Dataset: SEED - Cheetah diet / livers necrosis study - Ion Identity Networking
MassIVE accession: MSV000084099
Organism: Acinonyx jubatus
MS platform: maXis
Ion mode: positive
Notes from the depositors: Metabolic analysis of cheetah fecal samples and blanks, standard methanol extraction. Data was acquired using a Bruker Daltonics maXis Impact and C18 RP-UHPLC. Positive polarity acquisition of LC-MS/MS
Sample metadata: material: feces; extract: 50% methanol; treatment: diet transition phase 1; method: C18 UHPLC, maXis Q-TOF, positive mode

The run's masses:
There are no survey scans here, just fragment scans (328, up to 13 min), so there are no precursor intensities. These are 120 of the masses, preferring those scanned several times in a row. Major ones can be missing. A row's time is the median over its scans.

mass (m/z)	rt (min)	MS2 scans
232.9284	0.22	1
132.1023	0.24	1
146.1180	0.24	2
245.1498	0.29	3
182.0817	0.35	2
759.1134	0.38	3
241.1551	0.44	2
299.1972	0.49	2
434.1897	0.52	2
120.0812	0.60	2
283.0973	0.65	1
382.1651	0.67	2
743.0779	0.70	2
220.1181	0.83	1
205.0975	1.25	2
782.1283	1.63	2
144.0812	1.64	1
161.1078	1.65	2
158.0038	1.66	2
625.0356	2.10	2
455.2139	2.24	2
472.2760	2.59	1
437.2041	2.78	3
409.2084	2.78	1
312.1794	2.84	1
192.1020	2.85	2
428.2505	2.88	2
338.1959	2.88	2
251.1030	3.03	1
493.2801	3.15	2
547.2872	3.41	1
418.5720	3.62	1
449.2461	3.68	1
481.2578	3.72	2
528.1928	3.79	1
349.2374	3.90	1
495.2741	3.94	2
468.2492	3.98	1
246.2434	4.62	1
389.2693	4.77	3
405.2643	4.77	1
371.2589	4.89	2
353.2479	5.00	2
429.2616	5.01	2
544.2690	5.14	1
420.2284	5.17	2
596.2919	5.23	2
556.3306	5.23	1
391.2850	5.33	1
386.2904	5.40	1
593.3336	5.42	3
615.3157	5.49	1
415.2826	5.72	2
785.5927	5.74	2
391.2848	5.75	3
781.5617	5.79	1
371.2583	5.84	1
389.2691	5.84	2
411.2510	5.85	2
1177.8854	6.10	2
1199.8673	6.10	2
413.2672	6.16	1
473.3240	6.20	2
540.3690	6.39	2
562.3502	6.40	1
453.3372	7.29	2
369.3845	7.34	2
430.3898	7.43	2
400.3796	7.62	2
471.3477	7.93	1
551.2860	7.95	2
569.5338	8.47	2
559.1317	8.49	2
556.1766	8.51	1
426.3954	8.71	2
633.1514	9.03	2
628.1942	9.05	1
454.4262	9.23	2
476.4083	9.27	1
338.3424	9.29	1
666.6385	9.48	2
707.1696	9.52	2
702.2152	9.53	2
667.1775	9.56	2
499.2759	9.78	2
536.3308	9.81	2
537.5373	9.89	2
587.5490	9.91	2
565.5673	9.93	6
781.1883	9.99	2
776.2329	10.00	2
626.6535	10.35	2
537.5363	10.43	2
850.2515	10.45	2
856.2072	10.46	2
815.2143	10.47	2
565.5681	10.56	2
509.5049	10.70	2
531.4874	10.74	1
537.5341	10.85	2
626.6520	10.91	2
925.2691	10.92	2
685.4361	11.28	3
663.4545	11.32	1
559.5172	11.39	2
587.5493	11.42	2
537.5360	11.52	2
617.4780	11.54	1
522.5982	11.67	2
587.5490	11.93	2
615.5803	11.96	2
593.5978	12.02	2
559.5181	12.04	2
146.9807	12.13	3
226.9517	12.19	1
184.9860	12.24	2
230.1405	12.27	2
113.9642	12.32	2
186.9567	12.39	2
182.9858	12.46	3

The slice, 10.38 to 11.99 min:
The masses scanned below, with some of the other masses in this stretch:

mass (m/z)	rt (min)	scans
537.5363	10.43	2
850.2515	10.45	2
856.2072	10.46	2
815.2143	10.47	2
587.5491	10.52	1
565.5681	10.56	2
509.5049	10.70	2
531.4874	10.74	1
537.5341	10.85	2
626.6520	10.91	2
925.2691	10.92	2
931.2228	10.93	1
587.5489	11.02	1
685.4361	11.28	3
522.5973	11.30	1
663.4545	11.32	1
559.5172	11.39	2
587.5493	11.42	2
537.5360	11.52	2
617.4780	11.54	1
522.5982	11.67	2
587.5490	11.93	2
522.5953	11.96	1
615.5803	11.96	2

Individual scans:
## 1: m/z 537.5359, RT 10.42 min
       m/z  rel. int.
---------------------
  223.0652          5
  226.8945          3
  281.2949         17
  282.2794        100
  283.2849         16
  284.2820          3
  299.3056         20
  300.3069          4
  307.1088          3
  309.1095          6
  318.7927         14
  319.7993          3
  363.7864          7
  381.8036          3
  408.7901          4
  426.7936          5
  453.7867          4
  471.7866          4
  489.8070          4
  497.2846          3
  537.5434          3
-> Tentatively N-[2-(hexadecanoylamino)ethyl]hexadecanamide, CCCCCCCCCCCCCCCC(=O)NCCNC(=O)CCCCCCCCCCCCCCC or a related isomer (C34H68N2O2, [M+H]+). Confidence 0.64. Likely class: Fatty Acyls.
Fragment ions: 537.5434 C34H69N2O2+ (precursor); 299.3056 C18H39N2O+; 282.2794 C18H36NO+; 281.2949 C18H37N2+

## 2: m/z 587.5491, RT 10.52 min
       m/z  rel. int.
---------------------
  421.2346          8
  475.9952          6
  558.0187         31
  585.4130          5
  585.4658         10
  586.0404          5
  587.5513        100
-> Composition C36H72N2NaO2+; not identified further. This ion alone may not settle the call.

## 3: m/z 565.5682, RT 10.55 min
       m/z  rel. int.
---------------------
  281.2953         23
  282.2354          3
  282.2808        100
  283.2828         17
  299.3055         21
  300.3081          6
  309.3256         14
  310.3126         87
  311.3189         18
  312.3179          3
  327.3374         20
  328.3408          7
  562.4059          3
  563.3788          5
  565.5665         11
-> Likely N-[2-(hexadecanoylamino)ethyl]octadecanamide, CCCCCCCCCCCCCCCCCC(=O)NCCNC(=O)CCCCCCCCCCCCCCC or a close isomer (C36H72N2O2, [M+H]+). Confidence 0.73. Likely class: Fatty Acyls.
Fragment ions: 565.5665 C36H73N2O2+ (precursor); 327.3374 C20H43N2O+; 310.3126 C20H40NO+; 299.3055 C18H39N2O+; 282.2808 C18H36NO+; 281.2953 C18H37N2+

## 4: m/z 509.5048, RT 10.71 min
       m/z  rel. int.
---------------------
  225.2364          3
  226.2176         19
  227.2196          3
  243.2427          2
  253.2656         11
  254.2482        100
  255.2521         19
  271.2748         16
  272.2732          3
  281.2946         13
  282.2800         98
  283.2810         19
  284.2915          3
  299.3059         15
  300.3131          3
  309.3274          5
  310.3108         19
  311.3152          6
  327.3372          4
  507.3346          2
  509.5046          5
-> Tentatively N-[2-(tetradecanoylamino)ethyl]hexadecanamide, CCCCCCCCCCCCCCCC(=O)NCCNC(=O)CCCCCCCCCCCCC or a related isomer (C32H64N2O2, [M+H]+). Confidence 0.50. Likely class: Fatty Acyls.
Fragment ions: 509.5046 C32H65N2O2+ (precursor); 327.3372 C20H43N2O+; 310.3108 C20H40NO+; 309.3274 C20H41N2+; 299.3059 C18H39N2O+; 282.2800 C18H36NO+; 271.2748 C16H35N2O+; 254.2482 C16H32NO+; 253.2656 C16H33N2+; 226.2176 C14H28NO+

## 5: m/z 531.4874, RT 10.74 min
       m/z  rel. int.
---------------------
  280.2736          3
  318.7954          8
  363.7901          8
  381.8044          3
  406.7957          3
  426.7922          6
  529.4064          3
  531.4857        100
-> Appears at about the same time as scan 4, and the two masses fit one molecule, C32H64N2O2, as [M+H]+ there and [M+Na]+ here. That would make the ion C32H64N2NaO2+.

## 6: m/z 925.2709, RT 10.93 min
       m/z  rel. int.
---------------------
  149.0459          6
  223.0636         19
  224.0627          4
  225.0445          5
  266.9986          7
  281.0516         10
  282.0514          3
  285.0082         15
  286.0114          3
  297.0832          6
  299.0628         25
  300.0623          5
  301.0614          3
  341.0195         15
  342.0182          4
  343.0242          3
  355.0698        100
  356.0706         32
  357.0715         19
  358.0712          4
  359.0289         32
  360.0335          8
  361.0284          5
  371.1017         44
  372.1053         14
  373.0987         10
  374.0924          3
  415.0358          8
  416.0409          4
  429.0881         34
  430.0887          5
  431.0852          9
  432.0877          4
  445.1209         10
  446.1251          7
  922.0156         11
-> Likely siloxane background ion. Confidence 0.95.

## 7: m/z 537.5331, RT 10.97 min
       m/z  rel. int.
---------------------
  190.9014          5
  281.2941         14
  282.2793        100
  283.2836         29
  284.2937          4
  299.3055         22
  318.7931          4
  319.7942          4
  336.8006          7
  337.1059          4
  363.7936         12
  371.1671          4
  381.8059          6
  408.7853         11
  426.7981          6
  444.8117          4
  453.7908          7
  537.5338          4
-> Tentatively N-[2-(hexadecanoylamino)ethyl]hexadecanamide, CCCCCCCCCCCCCCCC(=O)NCCNC(=O)CCCCCCCCCCCCCCC or a related isomer (C34H68N2O2, [M+H]+). Confidence 0.65. Likely class: Fatty Acyls.
Fragment ions: 537.5338 C34H69N2O2+ (precursor); 299.3055 C18H39N2O+; 282.2793 C18H36NO+

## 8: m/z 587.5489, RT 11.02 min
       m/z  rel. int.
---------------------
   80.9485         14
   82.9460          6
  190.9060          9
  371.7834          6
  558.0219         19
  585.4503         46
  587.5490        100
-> Likely inorganic or metal-containing ion. This scan alone may not settle the call. Confidence 0.78.

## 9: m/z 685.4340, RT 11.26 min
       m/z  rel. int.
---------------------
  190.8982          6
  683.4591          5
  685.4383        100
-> Best ion formula, uncertain: C42H63NaO4P+. This ion alone may not settle the call.

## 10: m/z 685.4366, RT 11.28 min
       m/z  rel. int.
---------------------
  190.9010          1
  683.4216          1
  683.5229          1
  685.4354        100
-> Composition C42H63NaO4P+; not identified further. This ion alone may not settle the call.

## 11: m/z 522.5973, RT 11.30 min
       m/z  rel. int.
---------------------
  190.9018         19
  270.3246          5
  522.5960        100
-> Composition C36H76N+; not identified further. This scan alone may not settle the call.

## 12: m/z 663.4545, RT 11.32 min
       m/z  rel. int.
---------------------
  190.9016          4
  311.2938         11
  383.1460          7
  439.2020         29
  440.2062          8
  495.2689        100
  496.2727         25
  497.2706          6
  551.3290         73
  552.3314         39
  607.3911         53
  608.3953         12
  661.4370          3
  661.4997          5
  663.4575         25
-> Putatively Tris(2,4-di-tert-butylphenyl)phosphate (C42H63O4P, [M+H]+): CC(C)(C)c1ccc(OP(=O)(Oc2ccc(C(C)(C)C)cc2C(C)(C)C)Oc2ccc(C(C)(C)C)cc2C(C)(C)C)c(C(C)(C)C)c1. (Organic acids and derivatives > Organic phosphoric acids and derivatives).
Fragment ions: 663.4575 C42H64O4P+ (precursor); 607.3911 C38H56O4P+; 551.3290 C34H48O4P+; 495.2689 C30H40O4P+

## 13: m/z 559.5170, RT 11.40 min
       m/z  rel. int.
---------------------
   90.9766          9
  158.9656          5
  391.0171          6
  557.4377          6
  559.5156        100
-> Likely inorganic or metal-containing ion. This scan alone may not settle the call. Confidence 0.76.

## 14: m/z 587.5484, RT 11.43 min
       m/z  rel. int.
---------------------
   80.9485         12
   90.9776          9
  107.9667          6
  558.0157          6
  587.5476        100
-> Likely inorganic or metal-containing ion. Confidence 0.65.

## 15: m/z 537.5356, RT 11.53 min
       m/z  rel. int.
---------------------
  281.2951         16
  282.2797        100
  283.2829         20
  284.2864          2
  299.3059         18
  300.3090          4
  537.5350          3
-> Tentatively N-[2-(hexadecanoylamino)ethyl]hexadecanamide, CCCCCCCCCCCCCCCC(=O)NCCNC(=O)CCCCCCCCCCCCCCC or a related isomer (C34H68N2O2, [M+H]+). Confidence 0.68. Likely class: Fatty Acyls.
Fragment ions: 537.5350 C34H69N2O2+ (precursor); 299.3059 C18H39N2O+; 282.2797 C18H36NO+; 281.2951 C18H37N2+

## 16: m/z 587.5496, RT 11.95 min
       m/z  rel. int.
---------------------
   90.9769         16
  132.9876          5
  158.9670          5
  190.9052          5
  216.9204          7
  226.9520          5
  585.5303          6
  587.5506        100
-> Likely inorganic or metal-containing ion. Confidence 0.80.

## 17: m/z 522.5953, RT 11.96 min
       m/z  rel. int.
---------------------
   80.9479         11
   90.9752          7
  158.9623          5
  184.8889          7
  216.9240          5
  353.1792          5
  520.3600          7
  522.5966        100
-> Likely inorganic or metal-containing ion. Confidence 0.65.

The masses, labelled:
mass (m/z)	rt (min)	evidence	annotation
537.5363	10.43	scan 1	tentatively N-[2-(hexadecanoylamino)ethyl]hexadecanamide or an isomer, C34H68N2O2 [M+H]+, usually a lab contaminant
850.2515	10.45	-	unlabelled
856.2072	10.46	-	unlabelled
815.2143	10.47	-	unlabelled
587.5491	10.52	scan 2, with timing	probably [M+Na]+ of the molecule that gives 565.5681 (likely N-[2-(hexadecanoylamino)ethyl]octadecanamide or an isomer), usually a lab contaminant
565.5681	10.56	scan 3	likely N-[2-(hexadecanoylamino)ethyl]octadecanamide or an isomer, C36H72N2O2 [M+H]+, usually a lab contaminant
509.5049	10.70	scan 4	tentatively N-[2-(tetradecanoylamino)ethyl]hexadecanamide or an isomer, C32H64N2O2 [M+H]+, usually a lab contaminant
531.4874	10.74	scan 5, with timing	probably [M+Na]+ of the molecule that gives 509.5049 (C32H64N2O2), usually a lab contaminant
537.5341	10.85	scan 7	tentatively N-[2-(hexadecanoylamino)ethyl]hexadecanamide or an isomer, C34H68N2O2 [M+H]+, usually a lab contaminant
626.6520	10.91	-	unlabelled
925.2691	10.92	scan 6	probably a siloxane background ion
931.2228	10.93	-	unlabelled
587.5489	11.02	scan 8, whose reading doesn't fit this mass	unlabelled
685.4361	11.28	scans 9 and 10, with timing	probably [M+Na]+ of the molecule that gives 663.4545 (putatively Tris(2,4-di-tert-butylphenyl)phosphate), usually a lab contaminant
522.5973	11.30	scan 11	probably C36H76N+
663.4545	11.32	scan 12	putatively Tris(2,4-di-tert-butylphenyl)phosphate, C42H63O4P [M+H]+, usually a lab contaminant
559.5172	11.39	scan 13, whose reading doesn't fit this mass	unlabelled
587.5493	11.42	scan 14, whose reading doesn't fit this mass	unlabelled
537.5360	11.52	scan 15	tentatively N-[2-(hexadecanoylamino)ethyl]hexadecanamide or an isomer, C34H68N2O2 [M+H]+, usually a lab contaminant
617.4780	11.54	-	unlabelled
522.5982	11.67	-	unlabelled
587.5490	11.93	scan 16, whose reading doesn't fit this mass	unlabelled
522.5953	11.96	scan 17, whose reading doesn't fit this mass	unlabelled
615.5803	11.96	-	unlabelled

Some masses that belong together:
- At 10.56 min, 2 masses probably come from one molecule, likely N-[2-(hexadecanoylamino)ethyl]octadecanamide or an isomer (C36H72N2O2), usually a lab contaminant: 565.5681 [M+H]+ and 587.5491 [M+Na]+.
- At 10.70 min, 2 masses probably come from one molecule, tentatively N-[2-(tetradecanoylamino)ethyl]hexadecanamide or an isomer (C32H64N2O2), usually a lab contaminant: 509.5049 [M+H]+ and 531.4874 [M+Na]+.
- At 11.32 min, 2 masses probably come from one molecule, putatively Tris(2,4-di-tert-butylphenyl)phosphate (C42H63O4P), usually a lab contaminant: 663.4545 [M+H]+ and 685.4361 [M+Na]+.